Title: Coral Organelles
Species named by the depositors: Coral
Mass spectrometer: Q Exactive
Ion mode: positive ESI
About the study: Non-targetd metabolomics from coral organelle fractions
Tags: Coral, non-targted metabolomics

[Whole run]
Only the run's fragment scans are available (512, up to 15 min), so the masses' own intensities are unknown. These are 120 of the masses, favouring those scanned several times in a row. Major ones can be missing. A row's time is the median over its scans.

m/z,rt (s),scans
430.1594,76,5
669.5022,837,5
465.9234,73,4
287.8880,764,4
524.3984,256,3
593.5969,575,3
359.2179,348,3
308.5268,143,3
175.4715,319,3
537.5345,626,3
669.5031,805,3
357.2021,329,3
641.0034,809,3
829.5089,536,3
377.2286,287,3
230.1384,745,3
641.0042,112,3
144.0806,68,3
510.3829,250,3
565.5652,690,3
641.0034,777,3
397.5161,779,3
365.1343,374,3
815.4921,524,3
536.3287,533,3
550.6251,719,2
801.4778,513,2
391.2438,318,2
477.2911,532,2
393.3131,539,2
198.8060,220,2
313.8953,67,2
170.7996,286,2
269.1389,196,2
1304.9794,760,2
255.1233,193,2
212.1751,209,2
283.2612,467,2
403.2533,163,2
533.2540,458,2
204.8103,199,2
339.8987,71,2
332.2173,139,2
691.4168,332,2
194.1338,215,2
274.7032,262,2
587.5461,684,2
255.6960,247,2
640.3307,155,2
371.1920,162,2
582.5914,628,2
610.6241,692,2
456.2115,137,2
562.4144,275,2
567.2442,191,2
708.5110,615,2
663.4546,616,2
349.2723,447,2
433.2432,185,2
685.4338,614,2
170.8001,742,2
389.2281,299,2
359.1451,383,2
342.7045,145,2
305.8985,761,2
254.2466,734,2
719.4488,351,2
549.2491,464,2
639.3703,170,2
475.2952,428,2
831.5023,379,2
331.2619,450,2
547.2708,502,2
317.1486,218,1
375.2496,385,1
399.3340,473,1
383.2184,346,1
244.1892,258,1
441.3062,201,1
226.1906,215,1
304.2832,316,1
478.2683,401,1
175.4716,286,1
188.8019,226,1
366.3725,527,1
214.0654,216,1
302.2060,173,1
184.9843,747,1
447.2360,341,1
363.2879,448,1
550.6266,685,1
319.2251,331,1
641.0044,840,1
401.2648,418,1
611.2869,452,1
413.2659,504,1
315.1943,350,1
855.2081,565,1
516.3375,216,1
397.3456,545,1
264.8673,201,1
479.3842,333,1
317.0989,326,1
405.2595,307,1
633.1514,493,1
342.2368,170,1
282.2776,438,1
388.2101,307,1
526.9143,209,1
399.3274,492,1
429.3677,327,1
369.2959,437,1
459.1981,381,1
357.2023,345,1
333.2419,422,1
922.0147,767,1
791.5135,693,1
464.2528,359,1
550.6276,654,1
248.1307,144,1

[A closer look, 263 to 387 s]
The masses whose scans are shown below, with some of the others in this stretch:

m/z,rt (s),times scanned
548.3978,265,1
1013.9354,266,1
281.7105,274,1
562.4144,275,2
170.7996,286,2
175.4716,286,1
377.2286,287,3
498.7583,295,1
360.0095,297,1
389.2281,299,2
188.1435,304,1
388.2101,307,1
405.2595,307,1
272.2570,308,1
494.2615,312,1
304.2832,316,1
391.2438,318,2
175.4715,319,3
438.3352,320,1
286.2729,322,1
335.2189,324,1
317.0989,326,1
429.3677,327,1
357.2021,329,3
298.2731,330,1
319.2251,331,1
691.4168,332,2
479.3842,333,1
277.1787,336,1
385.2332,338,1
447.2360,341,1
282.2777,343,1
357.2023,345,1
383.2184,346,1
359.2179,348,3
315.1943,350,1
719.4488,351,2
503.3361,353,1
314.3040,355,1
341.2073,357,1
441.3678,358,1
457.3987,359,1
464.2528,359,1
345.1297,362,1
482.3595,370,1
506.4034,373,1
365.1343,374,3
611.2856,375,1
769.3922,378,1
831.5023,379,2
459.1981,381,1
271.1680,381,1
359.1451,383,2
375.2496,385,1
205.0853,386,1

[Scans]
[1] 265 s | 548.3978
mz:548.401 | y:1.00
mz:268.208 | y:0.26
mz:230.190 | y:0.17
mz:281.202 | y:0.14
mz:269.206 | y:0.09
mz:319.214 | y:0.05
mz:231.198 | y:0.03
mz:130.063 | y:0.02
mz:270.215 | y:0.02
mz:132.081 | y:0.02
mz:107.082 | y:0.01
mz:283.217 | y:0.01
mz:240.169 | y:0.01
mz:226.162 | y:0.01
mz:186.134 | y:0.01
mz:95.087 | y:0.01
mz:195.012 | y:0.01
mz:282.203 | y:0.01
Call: By mass alone: 132.081 C9H10N+, 107.082 C3H11N2O2+. No confident formula. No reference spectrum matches.

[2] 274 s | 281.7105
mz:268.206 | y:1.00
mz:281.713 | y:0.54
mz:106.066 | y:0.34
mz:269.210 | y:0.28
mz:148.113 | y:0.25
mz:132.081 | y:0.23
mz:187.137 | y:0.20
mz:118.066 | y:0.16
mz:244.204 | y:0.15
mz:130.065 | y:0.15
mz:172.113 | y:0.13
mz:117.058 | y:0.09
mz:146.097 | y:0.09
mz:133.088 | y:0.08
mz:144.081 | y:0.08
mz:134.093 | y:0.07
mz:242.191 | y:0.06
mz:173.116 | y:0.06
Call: No confident formula. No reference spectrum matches.

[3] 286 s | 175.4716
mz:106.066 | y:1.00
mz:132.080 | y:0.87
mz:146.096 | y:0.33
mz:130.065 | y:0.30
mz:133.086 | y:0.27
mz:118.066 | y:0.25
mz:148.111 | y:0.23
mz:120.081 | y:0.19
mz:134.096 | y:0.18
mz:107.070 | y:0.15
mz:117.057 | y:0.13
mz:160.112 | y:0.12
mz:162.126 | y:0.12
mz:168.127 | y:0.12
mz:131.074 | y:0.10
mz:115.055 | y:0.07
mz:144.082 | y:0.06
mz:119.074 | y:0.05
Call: No confident formula. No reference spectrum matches.

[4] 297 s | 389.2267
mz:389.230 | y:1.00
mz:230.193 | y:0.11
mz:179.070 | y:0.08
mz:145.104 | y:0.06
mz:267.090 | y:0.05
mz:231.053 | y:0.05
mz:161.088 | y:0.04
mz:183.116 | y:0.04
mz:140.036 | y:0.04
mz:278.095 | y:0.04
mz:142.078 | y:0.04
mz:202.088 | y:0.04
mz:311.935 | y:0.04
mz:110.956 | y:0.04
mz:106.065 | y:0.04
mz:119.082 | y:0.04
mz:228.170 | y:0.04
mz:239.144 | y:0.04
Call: By mass alone: 119.082 C4H11N2O2+, 106.065 C7H8N+. No confident formula. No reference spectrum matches.

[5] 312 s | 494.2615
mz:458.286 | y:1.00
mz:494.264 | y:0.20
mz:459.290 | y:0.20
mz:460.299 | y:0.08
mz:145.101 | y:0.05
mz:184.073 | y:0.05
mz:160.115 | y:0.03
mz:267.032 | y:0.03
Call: Mass differences fit HCl to 458.286. By mass alone: 145.101 C11H13+. No confident formula. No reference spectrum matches.

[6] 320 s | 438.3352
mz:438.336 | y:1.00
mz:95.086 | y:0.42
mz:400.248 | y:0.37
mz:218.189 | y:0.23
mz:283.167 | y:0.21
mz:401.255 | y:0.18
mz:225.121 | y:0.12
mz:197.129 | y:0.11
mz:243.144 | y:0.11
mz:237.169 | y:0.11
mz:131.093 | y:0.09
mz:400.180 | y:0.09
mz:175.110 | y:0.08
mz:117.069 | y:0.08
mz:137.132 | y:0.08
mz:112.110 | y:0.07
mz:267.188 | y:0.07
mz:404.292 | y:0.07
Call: By mass alone: 137.132 C10H17+. No confident formula. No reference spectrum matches.

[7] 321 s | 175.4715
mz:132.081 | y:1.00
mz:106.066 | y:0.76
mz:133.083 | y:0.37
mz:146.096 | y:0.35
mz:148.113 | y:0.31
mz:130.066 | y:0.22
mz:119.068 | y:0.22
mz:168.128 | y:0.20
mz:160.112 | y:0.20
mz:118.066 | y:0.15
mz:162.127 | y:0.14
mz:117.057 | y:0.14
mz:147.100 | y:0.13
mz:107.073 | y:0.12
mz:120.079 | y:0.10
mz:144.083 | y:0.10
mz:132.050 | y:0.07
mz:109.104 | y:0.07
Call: No confident formula. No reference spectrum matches.

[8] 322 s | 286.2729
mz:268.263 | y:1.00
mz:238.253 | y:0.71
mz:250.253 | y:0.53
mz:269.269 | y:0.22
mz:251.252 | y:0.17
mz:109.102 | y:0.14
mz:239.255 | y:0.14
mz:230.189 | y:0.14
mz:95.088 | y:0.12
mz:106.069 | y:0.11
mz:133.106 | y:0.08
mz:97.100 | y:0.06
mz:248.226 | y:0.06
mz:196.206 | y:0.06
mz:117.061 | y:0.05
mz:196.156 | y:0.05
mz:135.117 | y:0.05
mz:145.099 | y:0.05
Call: Ion formula probably C17H36NO2+. A better scan would help confirm this.
Peak assignments: m/z 268.263 C17H34NO+; m/z 250.253 C17H32N+; m/z 238.253 C16H32N+; m/z 196.206 C13H26N+; m/z 135.117 C10H15+; m/z 109.102 C8H13+; m/z 97.100 C7H13+

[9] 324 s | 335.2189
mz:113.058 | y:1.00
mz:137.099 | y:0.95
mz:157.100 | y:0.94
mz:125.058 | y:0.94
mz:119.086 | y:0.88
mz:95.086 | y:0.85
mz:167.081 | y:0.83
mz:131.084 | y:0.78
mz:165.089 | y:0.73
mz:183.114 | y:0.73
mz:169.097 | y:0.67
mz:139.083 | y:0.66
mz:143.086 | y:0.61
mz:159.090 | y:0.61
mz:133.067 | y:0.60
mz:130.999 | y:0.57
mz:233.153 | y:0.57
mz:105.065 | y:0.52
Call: Ion formula probably C18H32NaO4+. This spectrum alone may not be enough to confirm it.

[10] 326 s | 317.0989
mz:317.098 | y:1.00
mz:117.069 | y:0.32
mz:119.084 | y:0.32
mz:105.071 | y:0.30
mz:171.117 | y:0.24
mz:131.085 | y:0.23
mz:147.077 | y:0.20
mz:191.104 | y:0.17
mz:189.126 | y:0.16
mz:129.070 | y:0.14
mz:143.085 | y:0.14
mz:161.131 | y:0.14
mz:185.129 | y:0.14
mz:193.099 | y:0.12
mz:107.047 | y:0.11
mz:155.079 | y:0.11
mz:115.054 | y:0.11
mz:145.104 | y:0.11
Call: By mass alone: 147.077 C5H11N2O3+, 143.085 C11H11+, 131.085 C10H11+, 129.070 C10H9+, 115.054 C9H7+. No confident formula. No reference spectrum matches.

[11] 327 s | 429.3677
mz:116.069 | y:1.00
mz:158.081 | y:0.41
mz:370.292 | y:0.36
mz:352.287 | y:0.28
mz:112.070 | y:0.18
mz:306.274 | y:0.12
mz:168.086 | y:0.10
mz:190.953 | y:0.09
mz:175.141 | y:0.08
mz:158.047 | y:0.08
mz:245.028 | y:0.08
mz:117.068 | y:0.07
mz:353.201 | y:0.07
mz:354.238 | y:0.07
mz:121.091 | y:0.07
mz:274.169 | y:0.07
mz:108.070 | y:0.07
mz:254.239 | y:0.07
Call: By mass alone: 158.081 C7H12NO3+. No confident formula. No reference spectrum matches.

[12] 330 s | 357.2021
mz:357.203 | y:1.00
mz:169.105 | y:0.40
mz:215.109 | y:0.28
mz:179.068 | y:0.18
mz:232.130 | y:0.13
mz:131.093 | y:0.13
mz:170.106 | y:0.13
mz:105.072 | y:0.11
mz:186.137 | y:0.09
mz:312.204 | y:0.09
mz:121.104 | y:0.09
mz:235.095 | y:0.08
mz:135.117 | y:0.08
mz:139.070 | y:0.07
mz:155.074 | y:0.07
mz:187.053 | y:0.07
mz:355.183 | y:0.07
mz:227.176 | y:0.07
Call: By mass alone: 135.117 C10H15+. No confident formula. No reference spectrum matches.

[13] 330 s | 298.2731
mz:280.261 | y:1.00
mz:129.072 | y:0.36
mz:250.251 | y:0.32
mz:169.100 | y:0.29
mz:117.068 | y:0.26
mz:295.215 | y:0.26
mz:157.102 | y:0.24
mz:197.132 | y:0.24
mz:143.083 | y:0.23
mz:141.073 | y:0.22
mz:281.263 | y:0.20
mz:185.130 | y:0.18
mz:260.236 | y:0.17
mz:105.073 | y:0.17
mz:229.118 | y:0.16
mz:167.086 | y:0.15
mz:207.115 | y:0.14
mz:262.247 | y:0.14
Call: Mass differences fit H2O to 280.261. No confident formula. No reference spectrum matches.

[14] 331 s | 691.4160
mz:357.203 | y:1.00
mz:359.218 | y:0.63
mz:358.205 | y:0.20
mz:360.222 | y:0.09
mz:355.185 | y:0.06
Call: Ion formula probably C40H60NaO8+.
Peak assignments: m/z 357.203 C20H30NaO4+

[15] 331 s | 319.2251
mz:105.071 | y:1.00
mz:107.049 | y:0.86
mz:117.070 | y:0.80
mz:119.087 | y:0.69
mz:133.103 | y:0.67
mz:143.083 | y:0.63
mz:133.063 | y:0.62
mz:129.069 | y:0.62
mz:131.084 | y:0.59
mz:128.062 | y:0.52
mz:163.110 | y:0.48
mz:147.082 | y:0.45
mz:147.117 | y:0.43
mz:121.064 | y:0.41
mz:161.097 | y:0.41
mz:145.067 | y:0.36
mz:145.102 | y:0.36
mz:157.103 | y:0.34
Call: By mass alone: 117.070 C9H9+, 107.049 C7H7O+. No confident formula. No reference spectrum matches.

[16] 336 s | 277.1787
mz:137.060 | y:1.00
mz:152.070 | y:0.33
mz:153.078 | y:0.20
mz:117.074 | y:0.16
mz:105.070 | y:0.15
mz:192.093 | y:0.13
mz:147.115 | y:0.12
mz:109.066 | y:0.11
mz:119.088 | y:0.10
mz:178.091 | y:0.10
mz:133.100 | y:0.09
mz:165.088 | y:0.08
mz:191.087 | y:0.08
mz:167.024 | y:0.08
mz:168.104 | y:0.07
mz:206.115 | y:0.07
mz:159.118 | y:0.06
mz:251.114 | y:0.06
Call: By mass alone: 137.060 C8H9O2+, 105.070 C8H9+. No confident formula. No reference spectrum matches.

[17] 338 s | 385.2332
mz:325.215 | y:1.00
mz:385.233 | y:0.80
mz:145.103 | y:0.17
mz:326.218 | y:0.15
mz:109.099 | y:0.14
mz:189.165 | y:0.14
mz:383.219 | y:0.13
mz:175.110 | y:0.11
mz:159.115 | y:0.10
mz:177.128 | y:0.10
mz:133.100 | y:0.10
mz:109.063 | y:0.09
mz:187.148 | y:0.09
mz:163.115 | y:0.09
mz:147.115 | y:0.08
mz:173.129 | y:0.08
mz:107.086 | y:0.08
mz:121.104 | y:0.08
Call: By mass alone: 107.086 C8H11+. No confident formula. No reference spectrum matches.

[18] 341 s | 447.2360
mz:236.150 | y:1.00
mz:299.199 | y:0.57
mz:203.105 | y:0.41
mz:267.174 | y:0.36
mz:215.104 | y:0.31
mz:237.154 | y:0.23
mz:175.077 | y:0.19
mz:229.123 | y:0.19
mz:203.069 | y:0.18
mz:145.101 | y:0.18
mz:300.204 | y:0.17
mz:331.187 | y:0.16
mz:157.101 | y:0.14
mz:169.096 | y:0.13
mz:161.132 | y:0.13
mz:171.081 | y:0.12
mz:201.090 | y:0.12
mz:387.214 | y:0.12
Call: Ion formula probably C25H35O7+.

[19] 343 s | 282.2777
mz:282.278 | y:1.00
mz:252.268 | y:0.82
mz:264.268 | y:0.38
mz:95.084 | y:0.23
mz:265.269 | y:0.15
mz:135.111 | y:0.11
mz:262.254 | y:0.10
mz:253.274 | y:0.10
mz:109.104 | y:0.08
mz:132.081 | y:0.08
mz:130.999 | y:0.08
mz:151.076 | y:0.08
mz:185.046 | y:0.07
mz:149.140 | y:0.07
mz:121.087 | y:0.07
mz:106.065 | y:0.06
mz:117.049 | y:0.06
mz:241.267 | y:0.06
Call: Mass differences fit H2O to 264.268, CH2O to 252.268. No confident formula. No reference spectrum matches.

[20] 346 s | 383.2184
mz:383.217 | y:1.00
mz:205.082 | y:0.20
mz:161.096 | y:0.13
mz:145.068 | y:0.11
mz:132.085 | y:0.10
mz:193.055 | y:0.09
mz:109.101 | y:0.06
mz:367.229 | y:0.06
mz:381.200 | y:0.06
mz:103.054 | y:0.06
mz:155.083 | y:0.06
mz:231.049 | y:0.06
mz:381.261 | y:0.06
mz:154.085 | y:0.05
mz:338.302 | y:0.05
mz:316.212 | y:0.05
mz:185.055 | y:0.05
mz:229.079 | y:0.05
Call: By mass alone: 109.101 C8H13+, 103.054 C8H7+. No confident formula. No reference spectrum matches.

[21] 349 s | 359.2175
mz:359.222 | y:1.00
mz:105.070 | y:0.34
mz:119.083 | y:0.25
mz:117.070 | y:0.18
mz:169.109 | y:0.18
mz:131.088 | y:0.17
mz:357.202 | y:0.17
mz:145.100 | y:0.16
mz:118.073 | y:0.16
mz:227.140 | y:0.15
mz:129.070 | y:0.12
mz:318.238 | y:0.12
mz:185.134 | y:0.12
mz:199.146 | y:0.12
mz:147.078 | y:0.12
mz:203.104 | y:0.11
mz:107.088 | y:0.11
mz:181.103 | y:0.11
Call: By mass alone: 129.070 C10H9+, 117.070 C9H9+, 105.070 C8H9+. No confident formula. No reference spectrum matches.

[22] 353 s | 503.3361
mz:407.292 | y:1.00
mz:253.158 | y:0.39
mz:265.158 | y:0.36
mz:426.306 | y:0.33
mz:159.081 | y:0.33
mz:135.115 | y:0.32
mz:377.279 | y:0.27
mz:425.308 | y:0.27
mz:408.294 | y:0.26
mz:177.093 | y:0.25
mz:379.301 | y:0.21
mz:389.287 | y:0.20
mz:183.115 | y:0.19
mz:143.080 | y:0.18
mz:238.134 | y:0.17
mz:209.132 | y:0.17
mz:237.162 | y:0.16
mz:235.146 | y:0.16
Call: Ion formula probably C30H47O6+.

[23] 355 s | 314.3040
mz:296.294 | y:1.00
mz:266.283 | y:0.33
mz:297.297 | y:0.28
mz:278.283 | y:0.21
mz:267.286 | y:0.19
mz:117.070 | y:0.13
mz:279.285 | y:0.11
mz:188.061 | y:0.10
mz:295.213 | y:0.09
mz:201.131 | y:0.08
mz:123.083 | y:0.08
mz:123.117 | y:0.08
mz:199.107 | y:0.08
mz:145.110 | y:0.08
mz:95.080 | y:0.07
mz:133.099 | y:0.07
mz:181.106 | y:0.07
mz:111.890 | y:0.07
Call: Mass differences fit H2O to 296.294, 2 H2O to 278.283. No confident formula. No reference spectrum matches.

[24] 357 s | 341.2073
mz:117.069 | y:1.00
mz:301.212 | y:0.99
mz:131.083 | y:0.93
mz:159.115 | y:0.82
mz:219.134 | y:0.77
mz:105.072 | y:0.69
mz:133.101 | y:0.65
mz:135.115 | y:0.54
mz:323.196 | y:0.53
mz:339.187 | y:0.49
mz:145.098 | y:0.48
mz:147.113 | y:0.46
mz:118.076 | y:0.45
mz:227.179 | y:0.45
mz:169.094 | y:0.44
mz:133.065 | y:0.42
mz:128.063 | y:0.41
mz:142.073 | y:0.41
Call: Ion formula probably C17H29N2O5+.

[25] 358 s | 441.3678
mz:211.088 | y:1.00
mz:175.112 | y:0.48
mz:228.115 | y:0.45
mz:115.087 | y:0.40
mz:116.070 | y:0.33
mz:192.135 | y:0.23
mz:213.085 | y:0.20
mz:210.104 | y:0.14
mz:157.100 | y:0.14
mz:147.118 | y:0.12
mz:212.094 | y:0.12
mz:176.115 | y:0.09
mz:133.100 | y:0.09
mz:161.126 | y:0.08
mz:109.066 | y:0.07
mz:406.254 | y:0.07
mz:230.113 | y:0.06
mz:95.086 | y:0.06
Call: By mass alone: 147.118 C11H15+, 116.070 C5H10NO2+, 115.087 C5H11N2O+, 109.066 C7H9O+, 95.086 C7H11+. No confident formula. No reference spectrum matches.

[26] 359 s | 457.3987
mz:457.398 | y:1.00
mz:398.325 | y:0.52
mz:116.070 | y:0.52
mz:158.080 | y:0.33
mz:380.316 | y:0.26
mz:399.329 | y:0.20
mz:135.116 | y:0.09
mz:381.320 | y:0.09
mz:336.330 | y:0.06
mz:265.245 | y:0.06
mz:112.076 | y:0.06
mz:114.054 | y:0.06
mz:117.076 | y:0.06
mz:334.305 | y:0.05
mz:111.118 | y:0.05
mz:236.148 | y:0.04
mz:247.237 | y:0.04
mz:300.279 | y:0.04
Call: Mass differences fit C3H9N to 398.325. By mass alone: 116.070 C5H10NO2+, 114.054 C5H8NO2+, 112.076 C6H10NO+, 111.118 C8H15+. No confident formula. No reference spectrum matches.

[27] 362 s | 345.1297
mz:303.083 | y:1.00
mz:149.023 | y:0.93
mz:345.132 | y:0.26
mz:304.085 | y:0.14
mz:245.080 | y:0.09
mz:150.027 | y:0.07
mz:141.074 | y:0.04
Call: Ion formula probably C17H22NaO6+. This spectrum alone may not be enough to confirm it.

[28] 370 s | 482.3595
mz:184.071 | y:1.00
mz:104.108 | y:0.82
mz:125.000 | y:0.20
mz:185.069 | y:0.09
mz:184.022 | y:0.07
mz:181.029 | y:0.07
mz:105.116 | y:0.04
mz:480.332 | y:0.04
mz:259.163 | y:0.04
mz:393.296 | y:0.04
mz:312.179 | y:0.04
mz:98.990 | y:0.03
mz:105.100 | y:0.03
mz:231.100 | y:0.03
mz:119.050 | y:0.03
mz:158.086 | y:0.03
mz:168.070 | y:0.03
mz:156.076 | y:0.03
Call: The ion is C24H53NO6P+. A better scan would help confirm this.
Peak assignments: m/z 125.000 C2H6O4P+; m/z 104.108 C5H14NO+

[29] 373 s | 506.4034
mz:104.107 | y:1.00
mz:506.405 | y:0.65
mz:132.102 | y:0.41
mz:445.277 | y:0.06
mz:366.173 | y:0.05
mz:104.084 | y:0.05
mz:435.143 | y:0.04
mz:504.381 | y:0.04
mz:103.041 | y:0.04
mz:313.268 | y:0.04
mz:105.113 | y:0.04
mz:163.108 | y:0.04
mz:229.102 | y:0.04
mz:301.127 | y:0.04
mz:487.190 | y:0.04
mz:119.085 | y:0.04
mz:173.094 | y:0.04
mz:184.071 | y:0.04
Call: By mass alone: 132.102 C6H14NO2+, 104.107 C5H14NO+. Commonly read as 104.107 (choline), though other structures fit. Formula candidates: C31H56NO2S+ 0.10. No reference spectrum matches.

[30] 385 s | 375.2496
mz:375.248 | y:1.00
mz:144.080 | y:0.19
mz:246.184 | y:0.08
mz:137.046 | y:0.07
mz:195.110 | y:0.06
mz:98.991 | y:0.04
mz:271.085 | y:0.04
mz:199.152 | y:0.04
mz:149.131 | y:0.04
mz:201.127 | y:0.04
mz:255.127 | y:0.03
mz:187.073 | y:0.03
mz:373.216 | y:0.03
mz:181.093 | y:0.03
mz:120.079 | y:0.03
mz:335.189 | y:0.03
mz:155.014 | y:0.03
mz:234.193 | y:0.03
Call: By mass alone: 137.046 C5H5N4O+. No confident formula. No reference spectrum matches.

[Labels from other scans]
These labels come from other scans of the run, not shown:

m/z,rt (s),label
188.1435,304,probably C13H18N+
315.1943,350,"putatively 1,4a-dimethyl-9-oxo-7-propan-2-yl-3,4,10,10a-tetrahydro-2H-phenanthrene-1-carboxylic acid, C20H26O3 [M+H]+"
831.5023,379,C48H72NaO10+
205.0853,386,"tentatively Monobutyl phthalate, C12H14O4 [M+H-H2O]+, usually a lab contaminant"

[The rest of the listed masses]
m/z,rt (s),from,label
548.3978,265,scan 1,unknown
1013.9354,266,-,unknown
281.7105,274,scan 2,unknown
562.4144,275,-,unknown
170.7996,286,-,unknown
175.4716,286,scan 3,unknown
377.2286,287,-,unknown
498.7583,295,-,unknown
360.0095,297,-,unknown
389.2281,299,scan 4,unknown
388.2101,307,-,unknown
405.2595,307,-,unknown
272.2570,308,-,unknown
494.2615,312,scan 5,unknown
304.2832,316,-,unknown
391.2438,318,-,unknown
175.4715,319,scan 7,unknown
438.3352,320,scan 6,unknown
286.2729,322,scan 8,tentatively C17H36NO2+
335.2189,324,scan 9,tentatively C18H32NaO4+
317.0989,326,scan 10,unknown
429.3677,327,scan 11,unknown
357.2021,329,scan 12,unknown
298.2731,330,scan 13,unknown
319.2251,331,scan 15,unknown
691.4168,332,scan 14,tentatively C40H60NaO8+
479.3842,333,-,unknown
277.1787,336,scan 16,unknown
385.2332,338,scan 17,unknown
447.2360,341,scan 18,tentatively C25H35O7+
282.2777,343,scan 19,unknown
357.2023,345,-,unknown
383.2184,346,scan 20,unknown
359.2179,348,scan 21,unknown
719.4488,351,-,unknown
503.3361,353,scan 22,tentatively C30H47O6+
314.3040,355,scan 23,unknown
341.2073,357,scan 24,tentatively C17H29N2O5+
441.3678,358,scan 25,unknown
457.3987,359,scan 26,unknown
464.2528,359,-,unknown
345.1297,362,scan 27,tentatively C17H22NaO6+
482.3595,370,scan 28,probably C24H53NO6P+
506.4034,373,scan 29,unknown
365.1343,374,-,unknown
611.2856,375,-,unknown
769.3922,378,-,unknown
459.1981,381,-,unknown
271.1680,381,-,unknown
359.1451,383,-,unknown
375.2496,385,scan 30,unknown